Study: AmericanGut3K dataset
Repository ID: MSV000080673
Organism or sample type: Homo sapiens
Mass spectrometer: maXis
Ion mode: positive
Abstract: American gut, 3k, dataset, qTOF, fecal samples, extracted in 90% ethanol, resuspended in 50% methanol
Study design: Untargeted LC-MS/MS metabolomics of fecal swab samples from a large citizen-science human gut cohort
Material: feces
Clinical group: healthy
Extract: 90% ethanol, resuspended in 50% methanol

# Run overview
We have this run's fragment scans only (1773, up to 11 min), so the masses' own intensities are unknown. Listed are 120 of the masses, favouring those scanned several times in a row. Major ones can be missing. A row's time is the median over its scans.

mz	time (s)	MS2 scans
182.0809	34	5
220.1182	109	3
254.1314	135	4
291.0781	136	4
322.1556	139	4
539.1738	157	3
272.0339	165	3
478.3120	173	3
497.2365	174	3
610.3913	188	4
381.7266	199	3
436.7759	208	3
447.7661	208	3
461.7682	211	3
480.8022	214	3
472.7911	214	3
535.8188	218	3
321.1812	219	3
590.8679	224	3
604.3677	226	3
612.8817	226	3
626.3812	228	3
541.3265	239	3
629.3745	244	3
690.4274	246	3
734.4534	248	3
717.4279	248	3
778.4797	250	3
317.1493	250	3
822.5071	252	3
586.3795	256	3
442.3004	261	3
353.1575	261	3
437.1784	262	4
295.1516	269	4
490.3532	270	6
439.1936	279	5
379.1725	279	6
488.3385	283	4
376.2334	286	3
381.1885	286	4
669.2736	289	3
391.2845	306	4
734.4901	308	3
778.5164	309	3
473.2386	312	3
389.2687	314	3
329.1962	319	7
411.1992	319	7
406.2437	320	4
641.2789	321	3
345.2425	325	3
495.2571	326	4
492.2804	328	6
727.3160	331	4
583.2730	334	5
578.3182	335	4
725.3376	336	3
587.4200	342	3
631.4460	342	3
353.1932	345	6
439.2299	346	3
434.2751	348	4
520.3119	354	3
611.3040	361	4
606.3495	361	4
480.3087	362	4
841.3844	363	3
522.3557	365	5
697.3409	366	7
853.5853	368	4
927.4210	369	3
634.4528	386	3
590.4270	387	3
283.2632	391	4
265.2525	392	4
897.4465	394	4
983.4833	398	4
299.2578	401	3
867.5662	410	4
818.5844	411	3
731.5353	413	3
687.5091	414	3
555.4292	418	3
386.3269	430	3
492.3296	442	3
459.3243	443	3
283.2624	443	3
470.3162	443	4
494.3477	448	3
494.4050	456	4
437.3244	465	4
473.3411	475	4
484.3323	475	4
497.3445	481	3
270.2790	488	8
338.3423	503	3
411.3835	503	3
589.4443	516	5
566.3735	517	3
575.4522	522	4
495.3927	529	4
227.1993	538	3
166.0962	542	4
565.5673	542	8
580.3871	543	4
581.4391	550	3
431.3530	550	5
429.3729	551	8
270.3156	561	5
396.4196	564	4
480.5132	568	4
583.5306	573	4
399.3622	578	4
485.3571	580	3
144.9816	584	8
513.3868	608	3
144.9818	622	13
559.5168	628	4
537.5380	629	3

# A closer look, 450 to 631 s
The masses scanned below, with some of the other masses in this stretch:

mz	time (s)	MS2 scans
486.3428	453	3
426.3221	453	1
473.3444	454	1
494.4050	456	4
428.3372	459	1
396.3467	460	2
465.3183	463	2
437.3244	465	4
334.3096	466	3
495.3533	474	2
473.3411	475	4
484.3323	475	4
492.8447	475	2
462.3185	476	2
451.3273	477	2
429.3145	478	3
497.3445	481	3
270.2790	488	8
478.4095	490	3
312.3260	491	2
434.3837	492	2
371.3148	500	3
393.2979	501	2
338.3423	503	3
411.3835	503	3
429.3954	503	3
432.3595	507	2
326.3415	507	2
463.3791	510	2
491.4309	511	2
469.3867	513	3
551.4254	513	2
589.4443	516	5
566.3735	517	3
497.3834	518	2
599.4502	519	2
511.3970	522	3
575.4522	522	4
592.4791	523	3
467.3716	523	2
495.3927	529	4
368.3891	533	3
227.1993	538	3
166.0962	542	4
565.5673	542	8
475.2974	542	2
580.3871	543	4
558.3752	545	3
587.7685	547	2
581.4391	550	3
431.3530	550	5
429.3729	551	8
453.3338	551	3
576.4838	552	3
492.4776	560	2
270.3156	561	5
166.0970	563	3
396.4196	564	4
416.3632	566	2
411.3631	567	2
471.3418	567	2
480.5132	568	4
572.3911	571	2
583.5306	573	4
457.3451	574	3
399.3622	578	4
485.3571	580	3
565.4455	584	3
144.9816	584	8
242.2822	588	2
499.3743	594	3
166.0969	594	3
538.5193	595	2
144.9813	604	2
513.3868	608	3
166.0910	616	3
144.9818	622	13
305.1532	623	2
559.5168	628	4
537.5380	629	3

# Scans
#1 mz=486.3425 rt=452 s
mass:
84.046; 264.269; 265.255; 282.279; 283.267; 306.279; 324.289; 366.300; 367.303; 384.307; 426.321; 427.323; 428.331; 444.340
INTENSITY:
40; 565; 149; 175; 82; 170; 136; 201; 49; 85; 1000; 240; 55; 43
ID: [M+H]+ of C26H47NO7; a weak lead is [(2S,3S,4R)-2-acetamido-3,4-diacetyloxyoctadecyl] acetate, CCCCCCCCCCCCCCC(OC(C)=O)C(OC(C)=O)C(COC(C)=O)NC(C)=O or something close to it. Likely class: Carboxylic acids and derivatives.
Peaks: 264.269 C18H34N+ | 282.279 C18H36NO+ | 306.279 C20H36NO+ (loss of C6H12O6) | 324.289 C20H38NO2+ (loss of C6H10O5) | 366.300 C22H40NO3+ (loss of C4H8O4) | 426.321 C24H44NO5+ (loss of C2H4O2)

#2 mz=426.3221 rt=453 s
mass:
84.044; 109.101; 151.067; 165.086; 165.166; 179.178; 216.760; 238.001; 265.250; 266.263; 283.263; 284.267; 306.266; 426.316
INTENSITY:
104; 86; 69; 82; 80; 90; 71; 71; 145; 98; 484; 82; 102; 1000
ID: Candidate ion formulas, none certain: C24H44NO5+, score 0.48. Small ions: 109.101 C8H13+, 84.044 C4H6NO+. Possible markers: 84.044 (glutamate or glutamine fragment).

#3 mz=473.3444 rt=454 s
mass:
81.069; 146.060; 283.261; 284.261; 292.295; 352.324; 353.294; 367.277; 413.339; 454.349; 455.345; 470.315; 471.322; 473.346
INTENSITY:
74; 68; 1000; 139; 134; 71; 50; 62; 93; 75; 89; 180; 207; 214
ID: Tentative composition C26H49O7+. A better scan would help confirm this.
Peaks: 81.069 C6H9+ | 283.261 C18H35O2+ (loss of C8H14O5) | 473.346 C26H49O7+ precursor

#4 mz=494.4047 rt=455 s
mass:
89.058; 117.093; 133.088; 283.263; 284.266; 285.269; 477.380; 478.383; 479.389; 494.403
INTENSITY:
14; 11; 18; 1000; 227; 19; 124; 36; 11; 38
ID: The ion is C26H56NO7+. Much of the strong signal is not assigned to this ion.

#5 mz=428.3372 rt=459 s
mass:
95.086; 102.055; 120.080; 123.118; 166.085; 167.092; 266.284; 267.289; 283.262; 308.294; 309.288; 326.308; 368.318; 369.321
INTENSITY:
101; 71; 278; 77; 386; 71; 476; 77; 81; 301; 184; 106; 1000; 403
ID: Likely formula C24H45NO5 ([M+H]+, ion C24H46NO5+).
Peaks: 95.086 C7H11+ | 102.055 C4H8NO2+ | 120.080 C8H10N+ | 166.085 C9H12NO2+ | 266.284 C18H36N+ (loss of C6H10O5) | 283.262 C18H35O2+ (loss of C6H11NO3) | 308.294 C20H38NO+ (loss of C4H8O4) | 368.318 C22H42NO3+ (loss of C2H4O2)
Ranked candidates for C24H45NO5 [M+H]+: [(2S,3R)-2-acetamido-3-acetyloxyoctadecyl] acetate, CCCCCCCCCCCCCCCC(OC(C)=O)C(COC(C)=O)NC(C)=O, p=0.21 | [2-acetamido-2-(acetyloxymethyl)heptadecyl] acetate, CCCCCCCCCCCCCCCC(COC(C)=O)(COC(C)=O)NC(C)=O, p=0.04 | something else, p=0.75

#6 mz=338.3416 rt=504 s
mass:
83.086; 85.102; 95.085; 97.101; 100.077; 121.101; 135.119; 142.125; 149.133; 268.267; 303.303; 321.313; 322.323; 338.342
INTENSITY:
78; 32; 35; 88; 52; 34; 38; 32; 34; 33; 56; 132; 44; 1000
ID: Likely formula C22H43NO ([M+H]+, ion C22H44NO+). Likely class: Fatty Acyls.
Peaks: 85.102 C6H13+ | 95.085 C7H11+ | 97.101 C7H13+ | 121.101 C9H13+ | 149.133 C11H17+ | 303.303 C22H39+ (loss of H2O + NH3) | 321.313 C22H41O+ (loss of NH3) | 338.342 C22H44NO+ precursor

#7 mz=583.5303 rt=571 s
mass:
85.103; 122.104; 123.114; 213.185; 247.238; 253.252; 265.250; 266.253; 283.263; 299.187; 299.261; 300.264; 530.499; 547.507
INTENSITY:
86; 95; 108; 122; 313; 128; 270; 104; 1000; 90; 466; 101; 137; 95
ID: The ion is C36H71O5+. A better scan would help confirm this.

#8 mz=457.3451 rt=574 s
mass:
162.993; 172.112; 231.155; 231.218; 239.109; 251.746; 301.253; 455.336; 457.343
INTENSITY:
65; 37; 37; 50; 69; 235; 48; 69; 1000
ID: Tentative composition C28H45N2O3+. A better scan would help confirm this.

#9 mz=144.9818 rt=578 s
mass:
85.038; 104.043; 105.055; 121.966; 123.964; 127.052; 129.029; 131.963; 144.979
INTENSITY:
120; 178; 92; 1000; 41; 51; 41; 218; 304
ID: Likely inorganic or metal-containing ion.

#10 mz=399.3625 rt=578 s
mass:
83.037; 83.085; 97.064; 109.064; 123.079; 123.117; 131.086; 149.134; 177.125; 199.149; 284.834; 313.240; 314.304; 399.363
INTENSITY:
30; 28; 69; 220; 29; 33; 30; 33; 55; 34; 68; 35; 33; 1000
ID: Tentative composition C28H47O+. Likely class: Steroids and steroid derivatives.
Peaks: 83.085 C6H11+ | 97.064 C6H9O+ | 109.064 C7H9O+ | 123.117 C9H15+ | 131.086 C10H11+ | 399.363 C28H47O+ precursor
Ranked candidates for C28H46O [M+H]+: CCC(C)CCCC(C)C1CCC2C3CCC4=CC(=O)CCC4(C)C3CCC12C, p=0.25 | campest-4-en-3-one, CC(C)C(C)CCC(C)C1CCC2C3CCC4=CC(=O)CCC4(C)C3CCC12C, p=0.19 | CC(C)CCCC(C)C1CCC2C3CCC4=CC(=O)CC(C)C4(C)C3CCC12C, p=0.06 | CC(C)CCCC(C)C1CCC2C3C(C)CC4=CC(=O)CCC4(C)C3CCC12C, p=0.05 | something else, p=0.45

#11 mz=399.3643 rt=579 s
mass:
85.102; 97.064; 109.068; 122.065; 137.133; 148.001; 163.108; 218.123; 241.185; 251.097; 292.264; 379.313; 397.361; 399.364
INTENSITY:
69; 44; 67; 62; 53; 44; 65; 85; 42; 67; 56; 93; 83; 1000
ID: The ion is C28H47O+. A better scan would help confirm this.

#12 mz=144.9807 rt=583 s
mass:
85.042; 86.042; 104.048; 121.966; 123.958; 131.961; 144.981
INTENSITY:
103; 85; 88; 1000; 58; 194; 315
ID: Tentative composition C2H7ClO3P+. A better scan would help confirm this. Much of the strong signal is not assigned to this ion.

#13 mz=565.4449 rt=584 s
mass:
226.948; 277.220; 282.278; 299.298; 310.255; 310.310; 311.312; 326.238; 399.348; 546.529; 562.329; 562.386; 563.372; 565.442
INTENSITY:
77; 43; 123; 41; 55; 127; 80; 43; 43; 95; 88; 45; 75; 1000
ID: Tentative composition C32H62NaO6+. This ion alone may not settle the call.

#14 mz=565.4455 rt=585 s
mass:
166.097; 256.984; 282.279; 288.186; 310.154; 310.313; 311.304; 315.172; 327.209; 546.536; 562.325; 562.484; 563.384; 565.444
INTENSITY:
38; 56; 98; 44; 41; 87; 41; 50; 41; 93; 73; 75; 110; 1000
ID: Tentative composition C32H62NaO6+. This ion alone may not settle the call.

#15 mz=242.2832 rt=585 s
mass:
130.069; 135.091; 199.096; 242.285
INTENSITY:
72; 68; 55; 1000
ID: Tentative composition C16H36N+.

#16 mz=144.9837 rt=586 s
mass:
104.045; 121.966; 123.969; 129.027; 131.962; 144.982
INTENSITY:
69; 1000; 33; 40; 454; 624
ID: Tentative composition C5H2N2NaS+. A better scan would help confirm this. Much of the strong signal is not assigned to this ion.

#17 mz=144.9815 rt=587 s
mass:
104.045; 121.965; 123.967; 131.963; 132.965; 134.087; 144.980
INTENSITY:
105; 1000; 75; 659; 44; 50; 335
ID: Likely inorganic or metal-containing ion.

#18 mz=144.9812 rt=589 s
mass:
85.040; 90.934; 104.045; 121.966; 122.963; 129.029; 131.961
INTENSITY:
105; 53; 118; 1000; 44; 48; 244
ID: Tentative composition C2H7ClO3P+. A better scan would help confirm this. Much of the strong signal is not assigned to this ion.

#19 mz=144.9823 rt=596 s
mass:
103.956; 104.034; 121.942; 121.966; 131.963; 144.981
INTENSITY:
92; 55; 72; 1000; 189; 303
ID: Probably not a sample metabolite as such: chromium adduct ion, CrC2H7NO3+.

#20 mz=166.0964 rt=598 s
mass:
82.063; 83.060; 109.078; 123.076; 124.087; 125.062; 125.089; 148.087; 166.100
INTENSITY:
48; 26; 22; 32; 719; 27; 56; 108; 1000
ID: Candidate ion formulas, none certain: C8H12N3O+, score 0.66. The first would be C8H11N3O as [M+H]+. Assuming C8H12N3O+: assigned product ions: 148.087 C8H10N3+, 124.087 C6H10N3+. Mass differences fit C2H2O to 124.087.

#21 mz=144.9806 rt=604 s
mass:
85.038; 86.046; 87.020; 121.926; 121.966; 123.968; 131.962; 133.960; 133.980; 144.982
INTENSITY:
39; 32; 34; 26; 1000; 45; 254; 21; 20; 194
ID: Tentative composition C2H7ClO3P+. A better scan would help confirm this. Much of the strong signal is not assigned to this ion.

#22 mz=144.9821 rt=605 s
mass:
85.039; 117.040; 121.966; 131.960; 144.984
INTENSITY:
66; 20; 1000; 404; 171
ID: Tentative composition C2H7ClO3P+. A better scan would help confirm this. Much of the strong signal is not assigned to this ion.

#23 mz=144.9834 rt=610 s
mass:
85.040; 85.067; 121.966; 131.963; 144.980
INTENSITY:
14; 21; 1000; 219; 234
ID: Tentative composition C5H2N2NaS+. The call may need more than this one scan. Much of the strong signal is not assigned to this ion.

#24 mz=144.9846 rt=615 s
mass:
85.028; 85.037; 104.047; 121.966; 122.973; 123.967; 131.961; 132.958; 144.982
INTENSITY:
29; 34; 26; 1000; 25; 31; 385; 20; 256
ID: Likely inorganic or metal-containing ion. A better scan would help confirm this.

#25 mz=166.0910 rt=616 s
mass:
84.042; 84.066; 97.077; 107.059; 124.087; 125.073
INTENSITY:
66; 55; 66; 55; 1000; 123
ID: No annotation.

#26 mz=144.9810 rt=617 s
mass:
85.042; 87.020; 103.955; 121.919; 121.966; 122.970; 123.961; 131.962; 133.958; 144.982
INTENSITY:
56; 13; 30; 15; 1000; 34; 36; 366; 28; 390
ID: Likely inorganic or metal-containing ion.

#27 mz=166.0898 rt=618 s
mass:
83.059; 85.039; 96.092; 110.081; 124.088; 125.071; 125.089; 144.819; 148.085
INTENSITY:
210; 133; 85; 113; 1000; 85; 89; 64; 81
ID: Not annotated.

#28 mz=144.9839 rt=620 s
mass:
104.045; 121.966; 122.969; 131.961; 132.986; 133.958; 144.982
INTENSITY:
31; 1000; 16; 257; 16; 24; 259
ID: Tentative composition C5H2N2NaS+. A better scan would help confirm this. Much of the strong signal is not assigned to this ion.

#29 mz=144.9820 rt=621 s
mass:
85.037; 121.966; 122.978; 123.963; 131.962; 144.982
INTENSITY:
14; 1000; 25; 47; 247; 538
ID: Likely inorganic or metal-containing ion.

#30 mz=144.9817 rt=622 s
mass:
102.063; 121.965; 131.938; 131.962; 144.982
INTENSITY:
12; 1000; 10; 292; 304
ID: Tentative composition C2H7ClO3P+. Much of the strong signal is not assigned to this ion.

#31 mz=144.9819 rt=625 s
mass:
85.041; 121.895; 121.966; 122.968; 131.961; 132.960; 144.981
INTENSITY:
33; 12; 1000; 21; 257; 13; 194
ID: Likely inorganic or metal-containing ion.

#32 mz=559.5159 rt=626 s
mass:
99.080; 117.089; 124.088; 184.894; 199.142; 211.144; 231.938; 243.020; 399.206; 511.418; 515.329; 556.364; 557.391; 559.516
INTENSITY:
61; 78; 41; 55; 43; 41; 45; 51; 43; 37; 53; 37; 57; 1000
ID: Tentative composition C34H68N2NaO2+. This ion alone may not settle the call.

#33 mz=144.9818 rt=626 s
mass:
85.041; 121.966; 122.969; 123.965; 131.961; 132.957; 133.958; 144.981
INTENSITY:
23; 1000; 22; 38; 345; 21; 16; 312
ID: Likely inorganic or metal-containing ion.

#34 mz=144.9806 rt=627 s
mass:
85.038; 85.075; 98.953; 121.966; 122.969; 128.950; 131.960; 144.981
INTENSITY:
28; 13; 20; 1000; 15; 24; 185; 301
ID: Likely inorganic or metal-containing ion.

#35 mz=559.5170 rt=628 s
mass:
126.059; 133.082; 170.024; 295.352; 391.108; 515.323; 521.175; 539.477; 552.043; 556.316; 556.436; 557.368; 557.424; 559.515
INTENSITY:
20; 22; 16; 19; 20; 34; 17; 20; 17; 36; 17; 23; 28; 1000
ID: Tentative composition C34H68N2NaO2+. This ion alone may not settle the call.

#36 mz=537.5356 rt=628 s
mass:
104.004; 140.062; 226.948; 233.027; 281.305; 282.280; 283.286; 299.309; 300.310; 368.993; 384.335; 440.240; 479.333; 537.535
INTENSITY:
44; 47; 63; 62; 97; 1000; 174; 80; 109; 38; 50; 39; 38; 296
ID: [M+H]+ of C34H68N2O2; a weak lead is N-[2-(hexadecanoylamino)ethyl]hexadecanamide, CCCCCCCCCCCCCCCC(=O)NCCNC(=O)CCCCCCCCCCCCCCC or something close to it.
Peaks: 282.280 C18H36NO+ | 537.535 C34H69N2O2+ precursor

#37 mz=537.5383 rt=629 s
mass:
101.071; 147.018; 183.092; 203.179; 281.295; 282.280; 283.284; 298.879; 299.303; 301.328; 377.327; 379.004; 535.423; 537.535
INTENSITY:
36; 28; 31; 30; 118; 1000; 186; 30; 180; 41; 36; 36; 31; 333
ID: Likely formula C34H68N2O2 ([M+H]+, ion C34H69N2O2+). A better scan would help confirm this.
Peaks: 281.295 C18H37N2+ | 282.280 C18H36NO+ | 537.535 C34H69N2O2+ precursor
Ranked candidates for C34H68N2O2 [M+H]+: N-[2-(hexadecanoylamino)ethyl]hexadecanamide, CCCCCCCCCCCCCCCC(=O)NCCNC(=O)CCCCCCCCCCCCCCC, p=0.28 | 2-hexyl-N-[2-(2-hexyldecanoylamino)ethyl]decanamide, CCCCCCCCC(CCCCCC)C(=O)NCCNC(=O)C(CCCCCC)CCCCCCCC, p=0.05 | something else, p=0.67

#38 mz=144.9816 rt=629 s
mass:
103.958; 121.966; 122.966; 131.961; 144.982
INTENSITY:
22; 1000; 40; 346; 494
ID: Likely inorganic or metal-containing ion.

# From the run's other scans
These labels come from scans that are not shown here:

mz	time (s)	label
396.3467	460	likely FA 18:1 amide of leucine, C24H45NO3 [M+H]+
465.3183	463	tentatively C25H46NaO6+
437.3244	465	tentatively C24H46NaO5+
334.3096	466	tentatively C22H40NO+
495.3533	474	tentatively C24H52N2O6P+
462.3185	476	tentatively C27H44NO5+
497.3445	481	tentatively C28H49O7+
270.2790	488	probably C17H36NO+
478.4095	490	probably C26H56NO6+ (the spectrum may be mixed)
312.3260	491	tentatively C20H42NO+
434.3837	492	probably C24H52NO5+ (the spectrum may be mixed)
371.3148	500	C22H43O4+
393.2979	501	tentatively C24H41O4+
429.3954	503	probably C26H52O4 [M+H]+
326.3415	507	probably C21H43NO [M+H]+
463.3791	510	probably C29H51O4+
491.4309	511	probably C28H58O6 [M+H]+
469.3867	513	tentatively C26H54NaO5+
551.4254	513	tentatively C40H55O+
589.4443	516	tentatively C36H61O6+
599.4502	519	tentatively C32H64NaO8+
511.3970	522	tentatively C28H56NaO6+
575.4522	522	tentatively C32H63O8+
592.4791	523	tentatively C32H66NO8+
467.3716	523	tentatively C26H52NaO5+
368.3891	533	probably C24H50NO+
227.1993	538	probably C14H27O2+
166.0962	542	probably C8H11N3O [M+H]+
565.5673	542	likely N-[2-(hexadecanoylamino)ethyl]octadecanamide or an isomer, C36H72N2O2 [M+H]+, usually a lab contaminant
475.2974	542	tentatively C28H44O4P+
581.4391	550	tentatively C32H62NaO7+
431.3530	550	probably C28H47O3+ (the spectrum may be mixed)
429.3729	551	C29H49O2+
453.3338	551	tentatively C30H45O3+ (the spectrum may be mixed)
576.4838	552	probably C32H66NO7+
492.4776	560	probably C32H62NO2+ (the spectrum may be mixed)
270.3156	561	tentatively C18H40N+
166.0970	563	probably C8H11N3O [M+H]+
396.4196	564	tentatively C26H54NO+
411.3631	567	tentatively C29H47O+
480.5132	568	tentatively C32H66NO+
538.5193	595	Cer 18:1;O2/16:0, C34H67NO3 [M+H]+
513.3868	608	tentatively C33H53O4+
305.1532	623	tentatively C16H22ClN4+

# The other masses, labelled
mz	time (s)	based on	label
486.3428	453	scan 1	tentatively [(2S,3S,4R)-2-acetamido-3,4-diacetyloxyoctadecyl] acetate or an isomer, C26H47NO7 [M+H]+
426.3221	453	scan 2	no label
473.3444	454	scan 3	tentatively C26H49O7+
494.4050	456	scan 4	probably C26H56NO7+ (the spectrum may be mixed)
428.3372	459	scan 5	probably C24H45NO5 [M+H]+
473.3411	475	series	probably a PEG-type polymer or detergent, one of a series with steps of C2H4O
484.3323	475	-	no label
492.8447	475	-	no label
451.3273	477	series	probably a PEG-type polymer or detergent, one of a series with steps of C2H4O
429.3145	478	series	probably a PEG-type polymer or detergent, one of a series with steps of C2H4O
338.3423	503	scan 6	probably C22H43NO [M+H]+
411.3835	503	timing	probably [M+H-H2O]+ of the molecule that gives 429.3954 (C26H52O4)
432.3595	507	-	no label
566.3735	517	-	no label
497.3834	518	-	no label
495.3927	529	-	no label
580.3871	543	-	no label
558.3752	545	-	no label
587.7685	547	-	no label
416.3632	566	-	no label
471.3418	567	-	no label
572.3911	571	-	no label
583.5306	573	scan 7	probably C36H71O5+
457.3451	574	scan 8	tentatively C28H45N2O3+
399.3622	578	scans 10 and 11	tentatively C28H47O+
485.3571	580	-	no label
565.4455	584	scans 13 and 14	tentatively C32H62NaO6+
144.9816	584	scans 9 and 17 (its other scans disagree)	probably an inorganic or metal-containing ion
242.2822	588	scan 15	tentatively C16H36N+
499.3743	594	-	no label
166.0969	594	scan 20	no label
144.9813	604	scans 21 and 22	tentatively C2H7ClO3P+ (the spectrum may be mixed)
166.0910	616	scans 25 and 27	no label
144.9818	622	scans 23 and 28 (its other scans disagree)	tentatively C5H2N2NaS+ (the spectrum may be mixed)
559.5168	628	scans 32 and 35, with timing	probably [M+Na]+ of the molecule that gives 537.5380 (tentatively N-[2-(hexadecanoylamino)ethyl]hexadecanamide or an isomer), usually a lab contaminant
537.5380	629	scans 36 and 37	tentatively N-[2-(hexadecanoylamino)ethyl]hexadecanamide or an isomer, C34H68N2O2 [M+H]+, usually a lab contaminant

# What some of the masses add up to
- At 503 s, 2 masses probably come from one molecule, C26H52O4: 429.3954 [M+H]+ and 411.3835 [M+H-H2O]+.
- At 629 s, 2 masses probably come from one molecule, tentatively N-[2-(hexadecanoylamino)ethyl]hexadecanamide or an isomer (C34H68N2O2), usually a lab contaminant: 537.5380 [M+H]+ and 559.5168 [M+Na]+.